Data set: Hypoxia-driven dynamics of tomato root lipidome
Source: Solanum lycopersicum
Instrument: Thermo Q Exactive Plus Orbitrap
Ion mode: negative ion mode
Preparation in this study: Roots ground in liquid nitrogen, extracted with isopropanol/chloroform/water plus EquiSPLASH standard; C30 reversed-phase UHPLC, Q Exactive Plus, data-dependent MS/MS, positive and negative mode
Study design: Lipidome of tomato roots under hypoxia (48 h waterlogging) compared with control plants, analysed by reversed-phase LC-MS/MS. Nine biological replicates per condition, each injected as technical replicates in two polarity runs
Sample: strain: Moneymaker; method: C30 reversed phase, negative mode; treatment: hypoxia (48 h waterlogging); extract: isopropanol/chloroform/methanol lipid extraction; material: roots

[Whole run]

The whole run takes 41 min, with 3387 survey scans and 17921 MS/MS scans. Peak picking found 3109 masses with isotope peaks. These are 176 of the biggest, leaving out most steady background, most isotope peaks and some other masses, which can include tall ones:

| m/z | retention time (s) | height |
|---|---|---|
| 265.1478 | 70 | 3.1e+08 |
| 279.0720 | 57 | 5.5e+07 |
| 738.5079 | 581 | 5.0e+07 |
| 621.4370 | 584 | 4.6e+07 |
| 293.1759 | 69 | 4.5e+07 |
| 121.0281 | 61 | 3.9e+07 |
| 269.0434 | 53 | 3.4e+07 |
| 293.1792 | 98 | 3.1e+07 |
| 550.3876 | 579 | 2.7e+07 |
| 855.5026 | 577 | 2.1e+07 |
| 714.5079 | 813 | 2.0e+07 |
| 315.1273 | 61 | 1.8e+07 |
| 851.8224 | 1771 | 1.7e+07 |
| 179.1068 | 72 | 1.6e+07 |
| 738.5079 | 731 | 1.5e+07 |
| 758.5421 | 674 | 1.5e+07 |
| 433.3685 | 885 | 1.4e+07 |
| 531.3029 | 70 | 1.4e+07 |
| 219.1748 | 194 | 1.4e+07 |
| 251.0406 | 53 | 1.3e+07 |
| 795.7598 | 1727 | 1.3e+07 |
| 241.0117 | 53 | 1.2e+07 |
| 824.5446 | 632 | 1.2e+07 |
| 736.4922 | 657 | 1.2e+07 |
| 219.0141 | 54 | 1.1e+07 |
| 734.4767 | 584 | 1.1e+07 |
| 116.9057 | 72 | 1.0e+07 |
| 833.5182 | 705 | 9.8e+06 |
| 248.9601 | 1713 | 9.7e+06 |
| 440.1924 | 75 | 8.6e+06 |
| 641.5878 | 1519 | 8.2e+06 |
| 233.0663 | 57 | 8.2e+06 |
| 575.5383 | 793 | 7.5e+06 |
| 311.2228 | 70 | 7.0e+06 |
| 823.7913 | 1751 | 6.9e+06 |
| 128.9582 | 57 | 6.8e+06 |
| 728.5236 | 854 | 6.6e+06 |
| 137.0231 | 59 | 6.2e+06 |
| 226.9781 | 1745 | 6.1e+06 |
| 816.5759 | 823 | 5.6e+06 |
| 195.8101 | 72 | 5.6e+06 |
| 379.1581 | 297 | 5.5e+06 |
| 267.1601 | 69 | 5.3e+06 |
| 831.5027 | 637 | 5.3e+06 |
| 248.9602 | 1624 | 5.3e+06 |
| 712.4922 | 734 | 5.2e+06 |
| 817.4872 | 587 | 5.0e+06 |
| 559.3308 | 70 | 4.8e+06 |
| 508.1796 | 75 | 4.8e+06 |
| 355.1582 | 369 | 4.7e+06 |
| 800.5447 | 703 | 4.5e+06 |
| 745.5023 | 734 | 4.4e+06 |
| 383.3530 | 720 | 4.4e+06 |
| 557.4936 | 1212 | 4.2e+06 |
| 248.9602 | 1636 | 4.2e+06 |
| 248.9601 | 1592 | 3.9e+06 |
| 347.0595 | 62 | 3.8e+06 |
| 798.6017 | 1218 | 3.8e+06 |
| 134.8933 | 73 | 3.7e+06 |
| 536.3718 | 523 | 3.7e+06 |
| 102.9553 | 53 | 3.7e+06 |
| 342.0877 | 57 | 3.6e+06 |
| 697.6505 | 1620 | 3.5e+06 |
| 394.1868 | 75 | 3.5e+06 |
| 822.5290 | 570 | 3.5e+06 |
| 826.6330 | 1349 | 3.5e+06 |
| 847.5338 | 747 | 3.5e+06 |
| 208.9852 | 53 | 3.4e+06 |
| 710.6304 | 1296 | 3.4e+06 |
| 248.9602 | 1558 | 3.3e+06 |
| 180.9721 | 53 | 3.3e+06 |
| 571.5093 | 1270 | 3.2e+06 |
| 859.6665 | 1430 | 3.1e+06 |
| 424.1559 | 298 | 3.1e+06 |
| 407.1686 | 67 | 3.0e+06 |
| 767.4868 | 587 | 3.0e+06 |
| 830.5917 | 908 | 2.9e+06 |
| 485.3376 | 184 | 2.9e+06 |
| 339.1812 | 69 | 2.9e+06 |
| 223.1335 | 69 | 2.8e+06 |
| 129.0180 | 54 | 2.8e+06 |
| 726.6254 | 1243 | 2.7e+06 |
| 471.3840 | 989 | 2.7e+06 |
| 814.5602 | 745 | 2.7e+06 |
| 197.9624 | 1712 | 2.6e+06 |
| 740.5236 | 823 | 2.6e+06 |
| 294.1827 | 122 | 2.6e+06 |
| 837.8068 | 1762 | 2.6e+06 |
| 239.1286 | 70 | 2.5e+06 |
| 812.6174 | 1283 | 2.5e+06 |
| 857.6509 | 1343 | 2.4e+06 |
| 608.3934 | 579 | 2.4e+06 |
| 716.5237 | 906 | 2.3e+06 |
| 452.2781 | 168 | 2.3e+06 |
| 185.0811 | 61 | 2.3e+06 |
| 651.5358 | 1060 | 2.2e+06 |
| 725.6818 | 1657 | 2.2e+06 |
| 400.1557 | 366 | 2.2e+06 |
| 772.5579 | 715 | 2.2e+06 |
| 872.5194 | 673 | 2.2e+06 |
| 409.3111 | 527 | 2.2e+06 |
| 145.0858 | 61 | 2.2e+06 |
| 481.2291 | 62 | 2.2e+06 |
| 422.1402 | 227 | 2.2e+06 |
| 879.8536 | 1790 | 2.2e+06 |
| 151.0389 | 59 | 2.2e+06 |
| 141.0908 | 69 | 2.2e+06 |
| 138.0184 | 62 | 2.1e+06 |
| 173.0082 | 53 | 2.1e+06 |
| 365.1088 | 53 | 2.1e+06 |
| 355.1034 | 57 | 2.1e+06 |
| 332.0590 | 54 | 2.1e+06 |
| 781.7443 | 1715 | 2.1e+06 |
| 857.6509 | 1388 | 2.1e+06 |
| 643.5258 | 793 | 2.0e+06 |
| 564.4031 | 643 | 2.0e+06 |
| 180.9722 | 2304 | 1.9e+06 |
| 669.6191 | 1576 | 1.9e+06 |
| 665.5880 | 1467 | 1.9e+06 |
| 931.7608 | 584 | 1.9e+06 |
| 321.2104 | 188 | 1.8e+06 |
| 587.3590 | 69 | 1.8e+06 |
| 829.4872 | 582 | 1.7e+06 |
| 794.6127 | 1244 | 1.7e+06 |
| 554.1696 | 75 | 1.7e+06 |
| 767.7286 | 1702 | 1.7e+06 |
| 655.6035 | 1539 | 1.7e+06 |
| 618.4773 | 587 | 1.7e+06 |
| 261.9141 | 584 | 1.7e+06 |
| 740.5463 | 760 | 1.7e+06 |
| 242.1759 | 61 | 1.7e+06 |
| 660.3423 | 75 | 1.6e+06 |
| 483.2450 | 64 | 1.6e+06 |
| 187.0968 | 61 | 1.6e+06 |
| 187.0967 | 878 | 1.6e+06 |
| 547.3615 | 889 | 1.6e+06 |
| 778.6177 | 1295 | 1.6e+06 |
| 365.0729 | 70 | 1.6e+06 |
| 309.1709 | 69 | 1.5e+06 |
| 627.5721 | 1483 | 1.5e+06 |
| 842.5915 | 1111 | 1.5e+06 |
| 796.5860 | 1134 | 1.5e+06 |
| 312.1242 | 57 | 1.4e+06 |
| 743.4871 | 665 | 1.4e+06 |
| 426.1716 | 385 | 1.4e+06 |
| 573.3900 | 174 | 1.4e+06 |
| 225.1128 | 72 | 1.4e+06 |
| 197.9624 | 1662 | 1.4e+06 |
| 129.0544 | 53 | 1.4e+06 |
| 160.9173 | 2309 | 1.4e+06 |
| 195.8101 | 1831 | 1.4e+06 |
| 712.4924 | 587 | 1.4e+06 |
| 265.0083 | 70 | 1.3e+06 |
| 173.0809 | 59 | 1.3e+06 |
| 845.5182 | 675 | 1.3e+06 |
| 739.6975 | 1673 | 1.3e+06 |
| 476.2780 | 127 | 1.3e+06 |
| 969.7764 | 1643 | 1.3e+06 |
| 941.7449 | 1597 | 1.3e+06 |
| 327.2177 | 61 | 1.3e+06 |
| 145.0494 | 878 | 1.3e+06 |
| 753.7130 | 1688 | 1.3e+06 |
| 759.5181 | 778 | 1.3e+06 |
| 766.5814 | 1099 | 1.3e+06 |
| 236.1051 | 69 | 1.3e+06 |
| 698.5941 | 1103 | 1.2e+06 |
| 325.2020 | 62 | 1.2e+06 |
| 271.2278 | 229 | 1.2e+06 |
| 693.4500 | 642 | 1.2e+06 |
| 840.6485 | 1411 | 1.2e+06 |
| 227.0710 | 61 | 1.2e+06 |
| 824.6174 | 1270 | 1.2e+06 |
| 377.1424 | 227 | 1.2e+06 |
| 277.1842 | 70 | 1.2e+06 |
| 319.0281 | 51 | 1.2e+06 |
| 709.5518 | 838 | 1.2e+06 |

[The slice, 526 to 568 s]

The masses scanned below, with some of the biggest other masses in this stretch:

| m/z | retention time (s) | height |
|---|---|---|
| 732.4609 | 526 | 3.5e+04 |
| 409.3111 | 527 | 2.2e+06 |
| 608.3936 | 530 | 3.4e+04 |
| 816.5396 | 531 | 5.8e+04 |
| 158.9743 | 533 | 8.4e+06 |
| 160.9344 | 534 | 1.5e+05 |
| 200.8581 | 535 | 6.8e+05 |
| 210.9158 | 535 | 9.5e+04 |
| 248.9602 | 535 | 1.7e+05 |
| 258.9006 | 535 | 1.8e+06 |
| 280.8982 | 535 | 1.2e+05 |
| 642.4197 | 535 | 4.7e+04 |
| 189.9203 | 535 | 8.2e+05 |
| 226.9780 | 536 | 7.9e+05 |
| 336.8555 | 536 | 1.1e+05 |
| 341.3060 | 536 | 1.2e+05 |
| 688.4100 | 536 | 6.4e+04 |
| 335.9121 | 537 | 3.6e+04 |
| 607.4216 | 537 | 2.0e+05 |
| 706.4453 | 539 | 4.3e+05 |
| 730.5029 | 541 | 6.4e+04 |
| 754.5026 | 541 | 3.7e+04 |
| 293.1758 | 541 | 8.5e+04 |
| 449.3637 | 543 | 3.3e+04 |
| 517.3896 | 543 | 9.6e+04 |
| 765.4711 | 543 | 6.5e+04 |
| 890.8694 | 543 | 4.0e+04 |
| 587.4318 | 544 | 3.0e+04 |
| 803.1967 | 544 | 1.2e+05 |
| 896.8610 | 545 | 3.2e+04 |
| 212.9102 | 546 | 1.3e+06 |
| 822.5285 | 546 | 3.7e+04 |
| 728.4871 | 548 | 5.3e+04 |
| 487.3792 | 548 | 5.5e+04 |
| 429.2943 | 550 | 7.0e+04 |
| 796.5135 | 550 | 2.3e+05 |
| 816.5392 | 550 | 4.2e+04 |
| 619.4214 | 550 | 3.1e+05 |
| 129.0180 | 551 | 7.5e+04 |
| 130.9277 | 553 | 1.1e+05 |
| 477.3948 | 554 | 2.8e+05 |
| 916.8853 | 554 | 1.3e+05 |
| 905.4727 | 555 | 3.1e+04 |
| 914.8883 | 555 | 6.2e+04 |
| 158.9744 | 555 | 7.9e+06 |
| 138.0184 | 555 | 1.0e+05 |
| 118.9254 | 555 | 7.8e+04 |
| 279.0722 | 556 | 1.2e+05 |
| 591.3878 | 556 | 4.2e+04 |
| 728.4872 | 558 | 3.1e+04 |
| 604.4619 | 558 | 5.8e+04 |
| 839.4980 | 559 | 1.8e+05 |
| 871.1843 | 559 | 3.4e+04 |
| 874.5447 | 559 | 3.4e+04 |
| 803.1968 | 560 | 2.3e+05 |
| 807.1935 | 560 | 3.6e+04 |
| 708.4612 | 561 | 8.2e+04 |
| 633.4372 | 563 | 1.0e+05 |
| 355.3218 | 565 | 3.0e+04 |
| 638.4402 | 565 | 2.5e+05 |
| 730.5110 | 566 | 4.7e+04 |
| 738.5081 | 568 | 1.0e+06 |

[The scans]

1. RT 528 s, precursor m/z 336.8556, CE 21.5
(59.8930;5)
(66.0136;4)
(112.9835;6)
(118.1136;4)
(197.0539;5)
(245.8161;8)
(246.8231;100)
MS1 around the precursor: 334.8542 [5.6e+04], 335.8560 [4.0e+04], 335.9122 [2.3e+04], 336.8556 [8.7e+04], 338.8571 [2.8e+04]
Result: Reads as inorganic or metal-containing ion. This scan alone may not settle the call.

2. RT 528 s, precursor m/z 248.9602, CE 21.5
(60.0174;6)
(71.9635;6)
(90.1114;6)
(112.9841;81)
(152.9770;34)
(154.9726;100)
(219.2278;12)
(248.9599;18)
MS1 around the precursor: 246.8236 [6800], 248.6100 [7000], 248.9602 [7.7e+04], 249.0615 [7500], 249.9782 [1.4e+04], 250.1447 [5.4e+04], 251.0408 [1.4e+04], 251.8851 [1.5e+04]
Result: Reads as inorganic or metal-containing ion.

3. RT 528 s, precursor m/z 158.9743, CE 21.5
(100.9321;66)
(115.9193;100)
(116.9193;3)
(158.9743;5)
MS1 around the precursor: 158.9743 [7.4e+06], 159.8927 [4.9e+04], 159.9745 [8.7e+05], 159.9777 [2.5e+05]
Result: Reads as inorganic or metal-containing ion.

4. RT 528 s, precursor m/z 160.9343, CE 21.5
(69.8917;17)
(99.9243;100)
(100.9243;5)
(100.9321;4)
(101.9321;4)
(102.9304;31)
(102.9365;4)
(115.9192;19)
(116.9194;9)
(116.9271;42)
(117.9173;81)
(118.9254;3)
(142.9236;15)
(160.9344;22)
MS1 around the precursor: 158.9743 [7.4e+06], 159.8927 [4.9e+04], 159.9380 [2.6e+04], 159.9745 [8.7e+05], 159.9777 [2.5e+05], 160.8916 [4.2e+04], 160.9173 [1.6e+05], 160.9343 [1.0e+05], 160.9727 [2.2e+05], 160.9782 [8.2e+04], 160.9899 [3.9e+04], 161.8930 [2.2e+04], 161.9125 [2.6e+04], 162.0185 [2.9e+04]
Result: Reads as inorganic or metal-containing ion. The spectrum may be mixed.

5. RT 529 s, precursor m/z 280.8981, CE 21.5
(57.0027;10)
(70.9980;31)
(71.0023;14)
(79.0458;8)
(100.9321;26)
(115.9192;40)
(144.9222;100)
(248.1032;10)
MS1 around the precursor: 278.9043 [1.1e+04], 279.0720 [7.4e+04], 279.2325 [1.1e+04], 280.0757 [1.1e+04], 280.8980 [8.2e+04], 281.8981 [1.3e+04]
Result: Reads as inorganic or metal-containing ion.

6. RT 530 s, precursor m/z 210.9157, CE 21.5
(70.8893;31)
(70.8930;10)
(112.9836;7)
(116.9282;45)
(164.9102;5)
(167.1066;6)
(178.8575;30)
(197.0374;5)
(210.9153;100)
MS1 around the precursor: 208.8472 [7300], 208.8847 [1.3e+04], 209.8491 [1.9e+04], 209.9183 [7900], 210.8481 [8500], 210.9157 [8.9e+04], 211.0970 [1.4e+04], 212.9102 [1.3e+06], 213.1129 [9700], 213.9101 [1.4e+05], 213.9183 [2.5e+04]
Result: Reads as inorganic or metal-containing ion.

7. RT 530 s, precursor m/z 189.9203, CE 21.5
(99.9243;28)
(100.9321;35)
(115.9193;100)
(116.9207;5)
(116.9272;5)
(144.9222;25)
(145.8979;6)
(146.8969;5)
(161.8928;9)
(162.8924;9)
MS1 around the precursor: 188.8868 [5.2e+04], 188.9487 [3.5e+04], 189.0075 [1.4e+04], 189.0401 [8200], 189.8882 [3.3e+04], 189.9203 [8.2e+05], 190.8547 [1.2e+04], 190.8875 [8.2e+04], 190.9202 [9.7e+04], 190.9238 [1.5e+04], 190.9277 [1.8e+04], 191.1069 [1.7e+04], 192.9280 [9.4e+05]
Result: Reads as inorganic or metal-containing ion.

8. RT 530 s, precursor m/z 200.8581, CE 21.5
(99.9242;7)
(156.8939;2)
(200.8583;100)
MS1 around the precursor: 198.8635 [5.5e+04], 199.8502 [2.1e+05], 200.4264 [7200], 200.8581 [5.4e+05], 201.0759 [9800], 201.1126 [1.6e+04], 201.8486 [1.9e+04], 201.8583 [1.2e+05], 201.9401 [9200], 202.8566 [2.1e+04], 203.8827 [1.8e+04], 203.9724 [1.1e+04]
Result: Reads as inorganic or metal-containing ion. This scan alone may not settle the call.

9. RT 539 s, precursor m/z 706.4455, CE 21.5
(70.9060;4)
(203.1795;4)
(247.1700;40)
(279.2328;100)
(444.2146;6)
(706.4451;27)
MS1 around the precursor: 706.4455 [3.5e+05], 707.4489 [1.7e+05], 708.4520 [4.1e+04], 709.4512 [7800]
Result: Lipid: PE 16:4_18:2 (C39H66NO8P, [M-H]-). Double-bond positions are not determined.
Annotated peaks: 203.1795 C15H23- | 247.1700 C16H23O2- | 279.2328 C18H31O2- | 444.2146 C21H35NO7P- | 706.4451 C39H65NO8P- precursor

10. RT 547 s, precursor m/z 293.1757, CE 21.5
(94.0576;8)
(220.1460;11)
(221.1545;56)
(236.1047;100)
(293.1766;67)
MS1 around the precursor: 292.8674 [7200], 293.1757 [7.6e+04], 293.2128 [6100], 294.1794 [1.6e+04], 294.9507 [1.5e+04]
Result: C17H25O4-; most likely C17H26O4 as [M-H]-. No structure assigned.
Annotated peaks: 220.1460 C14H20O2-• | 221.1545 C14H21O2- (loss of C3H4O2) | 236.1047 C13H16O4-• | 293.1766 C17H25O4- precursor
Possible structures for C17H26O4 [M-H]- (probability): 37% CC(C)(C)C1=CC(O)(CCC(=O)O)C=C(C(C)(C)C)C1=O | 4% CCOC(=O)C1=CC(O)(C(C)(C)C)C(=O)C(C(C)(C)C)=C1 | 4% (3,5-ditert-butyl-4-hydroxyphenyl) 3-hydroxypropanoate, CC(C)(C)c1cc(OC(=O)CCO)cc(C(C)(C)C)c1O | 55% none of these

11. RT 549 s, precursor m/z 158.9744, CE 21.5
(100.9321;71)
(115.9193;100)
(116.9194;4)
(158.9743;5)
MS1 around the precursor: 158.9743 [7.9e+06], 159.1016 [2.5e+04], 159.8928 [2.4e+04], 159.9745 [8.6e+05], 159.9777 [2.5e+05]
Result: Reads as inorganic or metal-containing ion.

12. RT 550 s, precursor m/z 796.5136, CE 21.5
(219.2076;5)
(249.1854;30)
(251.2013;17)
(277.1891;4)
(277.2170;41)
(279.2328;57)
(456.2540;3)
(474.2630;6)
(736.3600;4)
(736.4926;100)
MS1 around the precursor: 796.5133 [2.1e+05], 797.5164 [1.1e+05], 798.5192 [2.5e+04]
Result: PC 34:5, C42H74NO8P, [M+HCOO]-; phosphatidylcholine by its class-specific fragments. Sum composition; the individual chains are not resolved.
Annotated peaks: 249.1854 C16H25O2- | 251.2013 C16H27O2- | 277.2170 C18H29O2- | 279.2328 C18H31O2- | 474.2630 C23H41NO7P- | 736.4926 C41H71NO8P- (loss of C2H4O2)

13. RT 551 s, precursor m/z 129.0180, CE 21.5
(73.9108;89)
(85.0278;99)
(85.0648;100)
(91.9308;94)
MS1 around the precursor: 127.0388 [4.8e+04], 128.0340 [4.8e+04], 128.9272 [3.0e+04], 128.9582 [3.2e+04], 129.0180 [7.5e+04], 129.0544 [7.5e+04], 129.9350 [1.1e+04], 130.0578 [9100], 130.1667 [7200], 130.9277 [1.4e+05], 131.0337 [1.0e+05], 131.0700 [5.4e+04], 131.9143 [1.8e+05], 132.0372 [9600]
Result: Reads as inorganic or metal-containing ion. This scan alone may not settle the call. The spectrum may be mixed.

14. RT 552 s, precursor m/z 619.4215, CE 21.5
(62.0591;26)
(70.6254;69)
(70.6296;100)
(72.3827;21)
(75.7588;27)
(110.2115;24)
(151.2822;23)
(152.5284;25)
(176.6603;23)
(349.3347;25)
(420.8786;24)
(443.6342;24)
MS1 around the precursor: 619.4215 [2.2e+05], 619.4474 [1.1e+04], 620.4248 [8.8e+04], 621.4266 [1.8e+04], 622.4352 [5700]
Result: Ion formula probably C36H59O8-. This scan alone may not settle the call. Much of the strong signal is not assigned to this ion.

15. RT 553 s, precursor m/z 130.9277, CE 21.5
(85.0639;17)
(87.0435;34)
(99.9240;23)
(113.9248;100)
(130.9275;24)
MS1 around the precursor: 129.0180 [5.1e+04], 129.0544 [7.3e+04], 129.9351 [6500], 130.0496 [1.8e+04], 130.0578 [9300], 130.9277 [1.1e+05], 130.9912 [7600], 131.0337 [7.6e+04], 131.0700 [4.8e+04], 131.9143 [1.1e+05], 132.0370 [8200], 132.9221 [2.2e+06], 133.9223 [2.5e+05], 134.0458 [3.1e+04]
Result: Reads as inorganic or metal-containing ion. The spectrum may be mixed.

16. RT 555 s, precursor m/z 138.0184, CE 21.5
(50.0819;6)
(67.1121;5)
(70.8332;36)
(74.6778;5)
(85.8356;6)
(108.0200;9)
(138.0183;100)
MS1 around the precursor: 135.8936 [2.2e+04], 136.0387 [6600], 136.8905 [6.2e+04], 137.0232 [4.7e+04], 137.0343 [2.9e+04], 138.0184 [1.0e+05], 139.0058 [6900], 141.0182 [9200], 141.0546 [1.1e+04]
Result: Reads as inorganic or metal-containing ion. This scan alone may not settle the call.

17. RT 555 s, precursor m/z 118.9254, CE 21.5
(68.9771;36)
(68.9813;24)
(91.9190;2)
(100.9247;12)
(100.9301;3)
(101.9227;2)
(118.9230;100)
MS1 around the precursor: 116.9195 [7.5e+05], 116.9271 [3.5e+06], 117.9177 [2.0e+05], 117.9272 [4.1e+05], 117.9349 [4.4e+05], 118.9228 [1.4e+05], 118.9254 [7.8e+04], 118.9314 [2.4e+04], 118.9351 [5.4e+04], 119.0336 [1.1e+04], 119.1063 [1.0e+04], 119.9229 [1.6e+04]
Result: Reads as inorganic or metal-containing ion. The spectrum may be mixed.

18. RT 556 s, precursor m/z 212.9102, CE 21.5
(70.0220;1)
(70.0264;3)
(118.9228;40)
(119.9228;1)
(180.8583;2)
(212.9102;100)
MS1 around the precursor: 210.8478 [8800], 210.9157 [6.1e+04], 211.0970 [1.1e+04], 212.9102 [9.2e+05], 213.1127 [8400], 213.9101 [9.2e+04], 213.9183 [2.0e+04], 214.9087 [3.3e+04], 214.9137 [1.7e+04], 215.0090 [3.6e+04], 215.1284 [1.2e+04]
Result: Reads as inorganic or metal-containing ion.

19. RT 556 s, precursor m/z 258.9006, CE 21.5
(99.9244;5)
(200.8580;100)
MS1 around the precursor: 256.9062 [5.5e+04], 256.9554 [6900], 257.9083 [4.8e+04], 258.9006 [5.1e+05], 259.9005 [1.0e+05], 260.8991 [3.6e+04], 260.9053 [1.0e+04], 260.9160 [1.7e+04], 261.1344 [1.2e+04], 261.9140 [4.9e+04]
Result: Reads as inorganic or metal-containing ion. This scan alone may not settle the call.

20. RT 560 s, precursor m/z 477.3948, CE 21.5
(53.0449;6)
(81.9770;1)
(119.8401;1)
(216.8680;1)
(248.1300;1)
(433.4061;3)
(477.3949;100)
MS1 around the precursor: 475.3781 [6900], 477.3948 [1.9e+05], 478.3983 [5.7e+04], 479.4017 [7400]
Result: Ion formula probably C30H53O4-.

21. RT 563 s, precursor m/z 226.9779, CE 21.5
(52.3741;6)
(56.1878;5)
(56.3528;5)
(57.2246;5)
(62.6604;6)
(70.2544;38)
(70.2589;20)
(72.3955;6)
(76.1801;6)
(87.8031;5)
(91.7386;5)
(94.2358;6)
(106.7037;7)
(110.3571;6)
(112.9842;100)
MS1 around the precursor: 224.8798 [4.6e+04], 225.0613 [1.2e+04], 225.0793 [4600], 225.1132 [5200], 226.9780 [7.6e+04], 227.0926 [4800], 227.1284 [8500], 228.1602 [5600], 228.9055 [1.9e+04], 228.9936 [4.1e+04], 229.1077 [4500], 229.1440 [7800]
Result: Reads as inorganic or metal-containing ion. This scan alone may not settle the call.

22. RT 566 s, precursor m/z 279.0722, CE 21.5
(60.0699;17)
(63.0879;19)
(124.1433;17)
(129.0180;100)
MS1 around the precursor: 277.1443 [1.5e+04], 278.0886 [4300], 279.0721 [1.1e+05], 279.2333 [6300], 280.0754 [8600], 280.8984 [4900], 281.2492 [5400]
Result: Ion formula probably C10H15O9-. This scan alone may not settle the call.

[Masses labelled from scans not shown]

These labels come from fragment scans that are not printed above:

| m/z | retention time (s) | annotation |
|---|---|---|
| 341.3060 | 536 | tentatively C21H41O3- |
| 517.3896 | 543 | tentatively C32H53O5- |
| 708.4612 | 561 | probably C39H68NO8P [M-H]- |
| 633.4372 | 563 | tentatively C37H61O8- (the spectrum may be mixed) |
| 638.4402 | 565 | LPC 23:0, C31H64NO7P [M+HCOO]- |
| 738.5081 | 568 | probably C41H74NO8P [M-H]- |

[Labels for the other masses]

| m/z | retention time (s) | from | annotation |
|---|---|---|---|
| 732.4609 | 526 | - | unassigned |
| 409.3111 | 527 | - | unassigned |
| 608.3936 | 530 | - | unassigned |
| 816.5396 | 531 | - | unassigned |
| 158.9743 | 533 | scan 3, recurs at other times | probably an inorganic or metal-containing ion (perhaps background, or a peak's tail) |
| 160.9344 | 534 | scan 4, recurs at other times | probably an inorganic or metal-containing ion (perhaps background, or a peak's tail) |
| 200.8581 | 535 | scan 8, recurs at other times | probably an inorganic or metal-containing ion (perhaps background, or a peak's tail) |
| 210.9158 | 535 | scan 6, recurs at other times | probably an inorganic or metal-containing ion (perhaps background, or a peak's tail) |
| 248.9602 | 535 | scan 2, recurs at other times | probably an inorganic or metal-containing ion (perhaps background, or a peak's tail) |
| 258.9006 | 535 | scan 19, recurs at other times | probably an inorganic or metal-containing ion (perhaps background, or a peak's tail) |
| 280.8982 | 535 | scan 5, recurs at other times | probably an inorganic or metal-containing ion (perhaps background, or a peak's tail) |
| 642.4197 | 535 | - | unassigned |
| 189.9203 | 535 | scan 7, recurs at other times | probably an inorganic or metal-containing ion (perhaps background, or a peak's tail) |
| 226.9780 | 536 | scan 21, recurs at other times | probably an inorganic or metal-containing ion (perhaps background, or a peak's tail) |
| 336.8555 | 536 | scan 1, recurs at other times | probably an inorganic or metal-containing ion (perhaps background, or a peak's tail) |
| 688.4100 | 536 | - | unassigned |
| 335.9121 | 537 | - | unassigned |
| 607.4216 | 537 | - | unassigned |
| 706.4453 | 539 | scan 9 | PE 16:4_18:2, C39H66NO8P [M-H]- |
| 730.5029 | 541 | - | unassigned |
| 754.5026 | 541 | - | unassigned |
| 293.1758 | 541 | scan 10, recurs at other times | probably C17H26O4 [M-H]- (perhaps background, or a peak's tail) |
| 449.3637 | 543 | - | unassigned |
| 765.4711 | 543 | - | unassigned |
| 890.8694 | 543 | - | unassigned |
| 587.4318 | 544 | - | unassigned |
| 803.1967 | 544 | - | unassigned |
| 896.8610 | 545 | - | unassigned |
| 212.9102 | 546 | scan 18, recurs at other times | probably an inorganic or metal-containing ion (perhaps background, or a peak's tail) |
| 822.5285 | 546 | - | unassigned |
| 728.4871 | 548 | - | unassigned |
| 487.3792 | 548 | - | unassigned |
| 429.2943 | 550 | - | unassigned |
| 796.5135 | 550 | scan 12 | PC 34:5, C42H74NO8P [M+HCOO]- |
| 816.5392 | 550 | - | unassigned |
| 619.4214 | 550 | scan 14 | tentatively C36H59O8- (the spectrum may be mixed) |
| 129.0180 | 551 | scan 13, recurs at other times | probably an inorganic or metal-containing ion (perhaps background, or a peak's tail) |
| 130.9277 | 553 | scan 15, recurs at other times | probably an inorganic or metal-containing ion (perhaps background, or a peak's tail) |
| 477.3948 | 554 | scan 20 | tentatively C30H53O4- |
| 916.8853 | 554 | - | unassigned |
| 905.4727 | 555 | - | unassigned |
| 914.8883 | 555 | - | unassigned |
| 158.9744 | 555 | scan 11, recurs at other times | probably an inorganic or metal-containing ion (perhaps background, or a peak's tail) |
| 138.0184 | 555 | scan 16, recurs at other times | probably an inorganic or metal-containing ion (perhaps background, or a peak's tail) |
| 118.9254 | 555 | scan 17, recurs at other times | probably an inorganic or metal-containing ion (perhaps background, or a peak's tail) |
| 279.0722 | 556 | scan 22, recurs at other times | tentatively C10H15O9- (perhaps background, or a peak's tail) |
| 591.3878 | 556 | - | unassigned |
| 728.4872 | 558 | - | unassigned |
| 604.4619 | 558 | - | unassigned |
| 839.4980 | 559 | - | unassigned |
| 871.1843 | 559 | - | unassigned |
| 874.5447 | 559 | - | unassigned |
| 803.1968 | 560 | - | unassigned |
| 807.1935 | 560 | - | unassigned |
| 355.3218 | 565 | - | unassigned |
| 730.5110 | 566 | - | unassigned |